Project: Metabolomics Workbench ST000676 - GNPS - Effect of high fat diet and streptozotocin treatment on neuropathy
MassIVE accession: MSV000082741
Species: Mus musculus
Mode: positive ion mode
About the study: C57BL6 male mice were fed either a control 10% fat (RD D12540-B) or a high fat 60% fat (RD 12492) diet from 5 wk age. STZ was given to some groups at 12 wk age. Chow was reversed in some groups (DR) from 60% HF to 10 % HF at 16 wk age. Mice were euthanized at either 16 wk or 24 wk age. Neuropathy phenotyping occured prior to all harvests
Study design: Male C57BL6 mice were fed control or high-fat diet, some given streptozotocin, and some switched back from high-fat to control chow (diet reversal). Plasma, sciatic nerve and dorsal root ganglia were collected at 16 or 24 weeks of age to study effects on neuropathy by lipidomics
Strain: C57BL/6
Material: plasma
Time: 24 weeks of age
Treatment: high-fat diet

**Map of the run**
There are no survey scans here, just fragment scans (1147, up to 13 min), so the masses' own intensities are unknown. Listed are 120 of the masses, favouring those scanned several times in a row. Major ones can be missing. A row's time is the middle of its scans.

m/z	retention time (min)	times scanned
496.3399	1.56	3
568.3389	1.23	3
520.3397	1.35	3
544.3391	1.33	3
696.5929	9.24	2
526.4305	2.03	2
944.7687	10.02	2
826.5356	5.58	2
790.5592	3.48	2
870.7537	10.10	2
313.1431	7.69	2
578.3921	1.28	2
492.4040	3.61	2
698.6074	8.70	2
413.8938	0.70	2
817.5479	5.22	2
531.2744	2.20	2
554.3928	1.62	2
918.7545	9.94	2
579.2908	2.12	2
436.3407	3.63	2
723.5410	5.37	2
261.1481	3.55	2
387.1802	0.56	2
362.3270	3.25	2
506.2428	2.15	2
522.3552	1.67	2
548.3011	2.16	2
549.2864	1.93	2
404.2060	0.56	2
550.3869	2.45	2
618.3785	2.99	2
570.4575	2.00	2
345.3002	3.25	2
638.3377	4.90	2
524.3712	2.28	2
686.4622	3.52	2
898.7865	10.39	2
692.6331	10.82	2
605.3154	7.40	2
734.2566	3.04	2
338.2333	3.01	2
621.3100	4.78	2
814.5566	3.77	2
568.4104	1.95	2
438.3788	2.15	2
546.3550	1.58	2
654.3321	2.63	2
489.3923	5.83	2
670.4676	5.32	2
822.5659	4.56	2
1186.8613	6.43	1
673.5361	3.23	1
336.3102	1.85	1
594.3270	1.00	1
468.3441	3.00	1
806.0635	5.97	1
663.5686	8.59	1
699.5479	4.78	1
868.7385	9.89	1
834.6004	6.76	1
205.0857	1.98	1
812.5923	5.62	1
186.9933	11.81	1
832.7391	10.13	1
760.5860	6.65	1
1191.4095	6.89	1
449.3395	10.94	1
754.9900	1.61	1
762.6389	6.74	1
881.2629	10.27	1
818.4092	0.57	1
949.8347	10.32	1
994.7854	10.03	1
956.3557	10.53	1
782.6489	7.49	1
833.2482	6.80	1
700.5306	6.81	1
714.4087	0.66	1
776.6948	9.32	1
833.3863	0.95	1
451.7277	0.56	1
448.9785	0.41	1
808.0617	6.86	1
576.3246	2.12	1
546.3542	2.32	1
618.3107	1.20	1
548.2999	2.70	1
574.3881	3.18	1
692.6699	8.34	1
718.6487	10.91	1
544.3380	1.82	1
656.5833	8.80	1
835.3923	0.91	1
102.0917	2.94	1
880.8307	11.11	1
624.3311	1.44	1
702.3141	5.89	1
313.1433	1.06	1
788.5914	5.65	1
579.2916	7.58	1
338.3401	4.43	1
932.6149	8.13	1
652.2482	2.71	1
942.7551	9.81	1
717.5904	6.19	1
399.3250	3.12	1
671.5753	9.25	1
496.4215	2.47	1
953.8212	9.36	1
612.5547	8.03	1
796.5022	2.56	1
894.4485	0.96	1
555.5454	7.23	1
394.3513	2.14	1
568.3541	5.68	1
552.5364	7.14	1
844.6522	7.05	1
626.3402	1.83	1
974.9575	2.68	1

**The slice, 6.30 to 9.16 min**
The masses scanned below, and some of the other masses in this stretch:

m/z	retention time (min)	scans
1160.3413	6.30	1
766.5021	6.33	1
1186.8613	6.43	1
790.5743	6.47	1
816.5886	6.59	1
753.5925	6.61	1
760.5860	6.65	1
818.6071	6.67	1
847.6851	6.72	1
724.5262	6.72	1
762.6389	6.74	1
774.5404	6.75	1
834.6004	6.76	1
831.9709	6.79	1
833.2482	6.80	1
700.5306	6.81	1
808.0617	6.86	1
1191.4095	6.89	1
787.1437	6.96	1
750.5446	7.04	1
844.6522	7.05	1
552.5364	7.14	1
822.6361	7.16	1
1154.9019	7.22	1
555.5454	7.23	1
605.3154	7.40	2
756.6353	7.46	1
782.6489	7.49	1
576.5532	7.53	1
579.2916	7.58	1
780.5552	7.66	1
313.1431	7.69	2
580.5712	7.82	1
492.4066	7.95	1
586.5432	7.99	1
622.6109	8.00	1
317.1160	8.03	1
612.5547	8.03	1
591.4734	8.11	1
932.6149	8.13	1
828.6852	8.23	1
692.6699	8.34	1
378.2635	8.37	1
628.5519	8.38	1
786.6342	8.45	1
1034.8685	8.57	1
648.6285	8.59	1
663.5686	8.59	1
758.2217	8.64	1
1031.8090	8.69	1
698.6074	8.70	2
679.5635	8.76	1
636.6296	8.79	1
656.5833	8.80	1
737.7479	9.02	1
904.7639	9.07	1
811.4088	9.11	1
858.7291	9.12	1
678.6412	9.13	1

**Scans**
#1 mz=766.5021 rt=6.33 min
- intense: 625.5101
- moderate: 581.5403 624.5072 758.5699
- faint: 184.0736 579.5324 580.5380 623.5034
Ion formula probably C42H73NO9P+. This ion alone may not settle the call. (p = 0.61).
Fragment ions:
623.5034 C41H67O4+

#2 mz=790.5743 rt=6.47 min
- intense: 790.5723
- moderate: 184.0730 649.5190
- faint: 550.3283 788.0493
Probably PC O-38:7, C46H80NO7P, as [M+H]+. (p = 0.86).
Fragment ions:
184.0730 C5H15NO4P+
550.3283 C30H49NO6P+
790.5723 C46H81NO7P+ precursor

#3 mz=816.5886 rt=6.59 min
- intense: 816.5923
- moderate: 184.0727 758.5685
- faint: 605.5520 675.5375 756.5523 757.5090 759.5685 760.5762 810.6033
Composition C48H83NO7P+; not identified further.

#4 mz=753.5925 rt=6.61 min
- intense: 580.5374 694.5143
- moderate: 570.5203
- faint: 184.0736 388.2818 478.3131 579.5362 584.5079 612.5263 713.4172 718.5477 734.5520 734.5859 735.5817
C41H83N2NaO6P+; most likely C41H83N2O6P as [M+Na]+. No structure assigned. (p = 0.82). Likely class: Sphingolipids.
Fragment ions:
570.5203 C36H69NNaO2+
694.5143 C38H74NNaO6P+ (loss of C3H9N)
735.5817 C41H81N2NaO5P+ (loss of H2O)

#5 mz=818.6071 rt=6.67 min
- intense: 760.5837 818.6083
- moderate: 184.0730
Ion formula probably C48H85NO7P+. This scan alone may not settle the call.

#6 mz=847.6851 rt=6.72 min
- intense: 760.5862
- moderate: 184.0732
Probably PC 39:1, C47H92NO8P, as [M+NH4]+. This scan alone may not settle the call. (p = 0.74).
Fragment ions:
184.0732 C5H15NO4P+
760.5862 C42H83NO8P+ (loss of C5H13N)

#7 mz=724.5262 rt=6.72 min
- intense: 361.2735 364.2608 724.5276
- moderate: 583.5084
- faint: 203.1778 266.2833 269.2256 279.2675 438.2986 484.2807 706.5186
A weak lead: PE O-36:5, C41H74NO7P, [M+H]+. (p = 0.59).
Fragment ions:
266.2833 C18H36N+
269.2256 C20H29+
279.2675 C19H35O+
361.2735 C23H37O3+
364.2608 C18H39NO4P+
484.2807 C25H43NO6P+
583.5084 C39H67O3+
706.5186 C41H73NO6P+ (loss of H2O)
724.5276 C41H75NO7P+ precursor

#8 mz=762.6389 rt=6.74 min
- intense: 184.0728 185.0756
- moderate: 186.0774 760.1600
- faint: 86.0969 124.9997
Ion formula probably C42H87N3O6P+. What was isolated is the M+2 isotope of that ion. (p = 0.50)

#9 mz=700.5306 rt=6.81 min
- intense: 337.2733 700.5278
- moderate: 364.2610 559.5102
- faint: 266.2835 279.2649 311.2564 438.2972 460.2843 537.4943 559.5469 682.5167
A weak lead: PE O-34:3, C39H74NO7P, [M+H]+. (p = 0.57).
Fragment ions:
266.2835 C18H36N+
337.2733 C21H37O3+
460.2843 C23H43NO6P+
559.5102 C37H67O3+
700.5278 C39H75NO7P+ precursor

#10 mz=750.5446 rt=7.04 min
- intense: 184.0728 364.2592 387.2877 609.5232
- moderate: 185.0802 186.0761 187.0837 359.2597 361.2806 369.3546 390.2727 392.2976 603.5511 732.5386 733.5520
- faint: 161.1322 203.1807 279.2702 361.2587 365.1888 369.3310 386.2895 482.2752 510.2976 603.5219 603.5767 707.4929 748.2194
Composition C43H77NO7P+; not identified further. (p = 0.99). Likely class: Glycerophospholipids.
Fragment ions:
161.1322 C12H17+
184.0728 C5H15NO4P+
185.0802 C9H13O4+
186.0761 C8H12NO4+
359.2597 C23H35O3+
364.2592 C18H39NO4P+
387.2877 C25H39O3+
510.2976 C27H45NO6P+
609.5232 C41H69O3+

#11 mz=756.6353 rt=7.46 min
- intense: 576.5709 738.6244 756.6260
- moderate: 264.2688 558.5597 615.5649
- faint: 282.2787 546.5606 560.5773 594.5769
C44H85NO8, [M+H]+: HexCer 18:1;O2/20:0 or an isomer (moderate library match). Compound class: hexosylceramide.
Fragment ions:
264.2688 C18H34N+
282.2787 C18H36NO+
558.5597 C38H72NO+
560.5773 C38H74NO+
576.5709 C38H74NO2+
738.6244 C44H84NO7+ (loss of H2O)
756.6260 C44H86NO8+ precursor

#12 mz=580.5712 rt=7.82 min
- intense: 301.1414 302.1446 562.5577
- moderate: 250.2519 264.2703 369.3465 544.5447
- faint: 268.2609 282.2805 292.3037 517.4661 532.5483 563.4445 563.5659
Composition C37H74NO3+; not identified further.

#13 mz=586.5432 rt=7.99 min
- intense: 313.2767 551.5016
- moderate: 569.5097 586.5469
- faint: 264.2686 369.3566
Composition C35H72NO5+; not identified further. (p = 1.00).
Fragment ions:
264.2686 C18H34N+
313.2767 C22H35N+•
551.5016 C35H67O4+ (loss of H2O + NH3)
586.5469 C35H72NO5+ precursor

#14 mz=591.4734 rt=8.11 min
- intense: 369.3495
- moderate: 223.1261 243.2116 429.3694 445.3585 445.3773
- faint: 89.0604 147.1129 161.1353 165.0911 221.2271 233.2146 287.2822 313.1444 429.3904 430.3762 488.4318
Ion formula probably C35H63N2O5+. (p = 0.52).
Ranked candidates for C35H59NO5 [M+NH4]+:
0.25 CC(C)CCCC(C)C1CCC2C3CC=C4CC(OC(=O)CCC(=O)NCCOCCO)CCC4(C)C3CCC12C
0.07 CC(C)CCCC(C)C1CCC2C3CC=C4CC(OC(=O)C(CO)NC(=O)OC(C)(C)C)CCC4(C)C3CCC12C
0.68 not listed
Fragment ions:
243.2116 C18H27+
429.3694 C24H49N2O4+
445.3773 C28H49N2O2+
488.4318 C28H58NO5+

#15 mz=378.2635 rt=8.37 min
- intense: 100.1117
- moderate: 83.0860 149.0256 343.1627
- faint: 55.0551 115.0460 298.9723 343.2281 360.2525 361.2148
Ion formula probably C22H36NO4+. (p = 0.85).
Fragment ions:
55.0551 C4H7+
83.0860 C6H11+
100.1117 C6H14N+
343.2281 C22H31O3+ (loss of H2O + NH3)
360.2525 C22H34NO3+ (loss of H2O)

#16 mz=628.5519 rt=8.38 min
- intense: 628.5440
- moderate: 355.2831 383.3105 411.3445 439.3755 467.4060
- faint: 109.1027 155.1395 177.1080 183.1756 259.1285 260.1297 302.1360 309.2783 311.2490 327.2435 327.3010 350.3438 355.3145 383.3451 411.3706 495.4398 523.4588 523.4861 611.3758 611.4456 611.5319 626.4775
Formula only (level 4): ion C37H74NO6+; adduct uncertain.
Fragment ions:
309.2783 C20H37O2+
350.3438 C23H44NO+
355.2831 C21H39O4+
411.3445 C25H47O4+
439.3755 C27H51O4+
495.4398 C31H59O4+
628.5440 C37H74NO6+ precursor

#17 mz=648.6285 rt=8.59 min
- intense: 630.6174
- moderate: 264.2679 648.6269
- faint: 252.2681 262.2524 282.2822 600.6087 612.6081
C42H82NO3+; most likely C42H81NO3 as [M+H]+. No structure assigned. (p = 1.00). Likely class: Sphingolipids.
Fragment ions:
264.2679 C18H34N+
612.6081 C42H78NO+ (loss of 2 H2O)
630.6174 C42H80NO2+ (loss of H2O)
648.6269 C42H82NO3+ precursor

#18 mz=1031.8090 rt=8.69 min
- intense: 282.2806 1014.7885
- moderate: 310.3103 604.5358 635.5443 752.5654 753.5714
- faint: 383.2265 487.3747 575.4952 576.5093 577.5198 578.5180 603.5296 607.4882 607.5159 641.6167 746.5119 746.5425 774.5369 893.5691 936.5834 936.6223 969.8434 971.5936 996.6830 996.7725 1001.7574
Ion formula probably C59H113N2NaO8P+. This ion alone may not settle the call. (p = 0.55).
Fragment ions:
282.2806 C18H36NO+
310.3103 C20H40NO+
746.5119 C41H74NNaO7P+
1014.7885 C59H110NNaO8P+ (loss of NH3)

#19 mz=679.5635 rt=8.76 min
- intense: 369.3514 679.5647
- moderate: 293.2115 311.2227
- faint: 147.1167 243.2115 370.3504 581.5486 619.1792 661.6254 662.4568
Composition C45H75O4+; not identified further. (p = 0.98). Likely class: Steroids and steroid derivatives.
Fragment ions:
293.2115 C18H29O3+
311.2227 C18H31O4+
369.3514 C27H45+
679.5647 C45H75O4+ precursor

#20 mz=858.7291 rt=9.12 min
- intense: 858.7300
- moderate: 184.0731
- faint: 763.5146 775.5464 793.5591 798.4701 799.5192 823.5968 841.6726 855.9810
ether phosphatidylcholine; PC O-42:1; C50H100NO7P; [M+H]+. Sum composition; the individual chains are not resolved.
Fragment ions:
184.0731 C5H15NO4P+
858.7300 C50H101NO7P+ precursor

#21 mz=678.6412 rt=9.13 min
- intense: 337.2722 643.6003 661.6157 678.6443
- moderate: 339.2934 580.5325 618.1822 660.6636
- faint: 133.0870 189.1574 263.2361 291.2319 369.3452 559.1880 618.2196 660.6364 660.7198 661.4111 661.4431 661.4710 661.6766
Composition C43H84NO4+; not identified further. (p = 0.99).
Fragment ions:
263.2361 C18H31O+
337.2722 C21H37O3+
339.2934 C24H37N+•
580.5325 C36H70NO4+ (loss of C7H14)
643.6003 C43H79O3+ (loss of H2O + NH3)
661.6157 C43H81O4+ (loss of NH3)
678.6443 C43H84NO4+ precursor

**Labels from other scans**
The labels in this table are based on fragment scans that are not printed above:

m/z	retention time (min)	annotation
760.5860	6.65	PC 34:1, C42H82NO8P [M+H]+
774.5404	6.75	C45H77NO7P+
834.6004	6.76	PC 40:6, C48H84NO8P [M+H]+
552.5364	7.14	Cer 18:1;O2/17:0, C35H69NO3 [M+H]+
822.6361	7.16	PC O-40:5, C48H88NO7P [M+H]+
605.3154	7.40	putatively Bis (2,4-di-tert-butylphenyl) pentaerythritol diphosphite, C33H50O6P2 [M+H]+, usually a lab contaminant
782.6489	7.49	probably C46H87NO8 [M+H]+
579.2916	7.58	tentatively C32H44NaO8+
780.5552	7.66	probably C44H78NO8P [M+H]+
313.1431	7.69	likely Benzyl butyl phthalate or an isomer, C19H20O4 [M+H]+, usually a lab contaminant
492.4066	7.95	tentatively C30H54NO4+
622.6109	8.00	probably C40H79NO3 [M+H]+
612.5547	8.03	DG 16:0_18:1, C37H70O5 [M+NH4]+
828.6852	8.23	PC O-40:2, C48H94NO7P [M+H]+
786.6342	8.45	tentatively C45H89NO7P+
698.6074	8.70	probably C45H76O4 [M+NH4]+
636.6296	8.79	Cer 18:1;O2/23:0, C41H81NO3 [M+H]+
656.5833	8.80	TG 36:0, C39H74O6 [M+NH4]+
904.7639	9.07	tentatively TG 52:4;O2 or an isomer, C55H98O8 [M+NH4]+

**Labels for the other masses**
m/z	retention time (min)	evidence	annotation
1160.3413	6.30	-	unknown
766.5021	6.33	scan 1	tentatively C42H73NO9P+
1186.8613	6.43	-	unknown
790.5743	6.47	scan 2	likely PC O-38:7, C46H80NO7P [M+H]+
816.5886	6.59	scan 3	probably C48H83NO7P+
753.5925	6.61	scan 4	probably C41H83N2O6P [M+Na]+
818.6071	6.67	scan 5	tentatively C48H85NO7P+
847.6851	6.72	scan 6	likely PC 39:1, C47H92NO8P [M+NH4]+
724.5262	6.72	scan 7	tentatively PE O-36:5, C41H74NO7P [M+H]+
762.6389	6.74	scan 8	perhaps an isotope peak of C42H87N3O6P+
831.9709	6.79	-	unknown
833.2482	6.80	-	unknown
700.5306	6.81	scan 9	tentatively PE O-34:3, C39H74NO7P [M+H]+
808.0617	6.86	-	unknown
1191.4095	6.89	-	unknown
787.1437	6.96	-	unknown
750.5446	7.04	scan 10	C43H77NO7P+
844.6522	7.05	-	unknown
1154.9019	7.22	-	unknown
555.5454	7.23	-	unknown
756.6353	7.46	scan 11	tentatively HexCer 18:1;O2/20:0 or an isomer, C44H85NO8 [M+H]+
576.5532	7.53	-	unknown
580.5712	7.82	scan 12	probably C37H74NO3+
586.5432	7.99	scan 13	C35H72NO5+
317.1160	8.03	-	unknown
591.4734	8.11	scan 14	tentatively C35H63N2O5+
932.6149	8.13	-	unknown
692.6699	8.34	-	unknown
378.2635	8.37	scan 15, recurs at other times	tentatively C22H36NO4+ (perhaps background, or a peak's tail)
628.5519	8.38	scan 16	C37H74NO6+
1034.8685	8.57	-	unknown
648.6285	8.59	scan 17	probably C42H81NO3 [M+H]+
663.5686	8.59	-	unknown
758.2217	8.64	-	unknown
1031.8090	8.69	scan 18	tentatively C59H113N2NaO8P+
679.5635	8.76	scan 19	C45H75O4+
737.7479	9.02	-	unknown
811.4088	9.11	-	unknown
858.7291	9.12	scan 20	PC O-42:1, C50H100NO7P [M+H]+
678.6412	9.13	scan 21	C43H84NO4+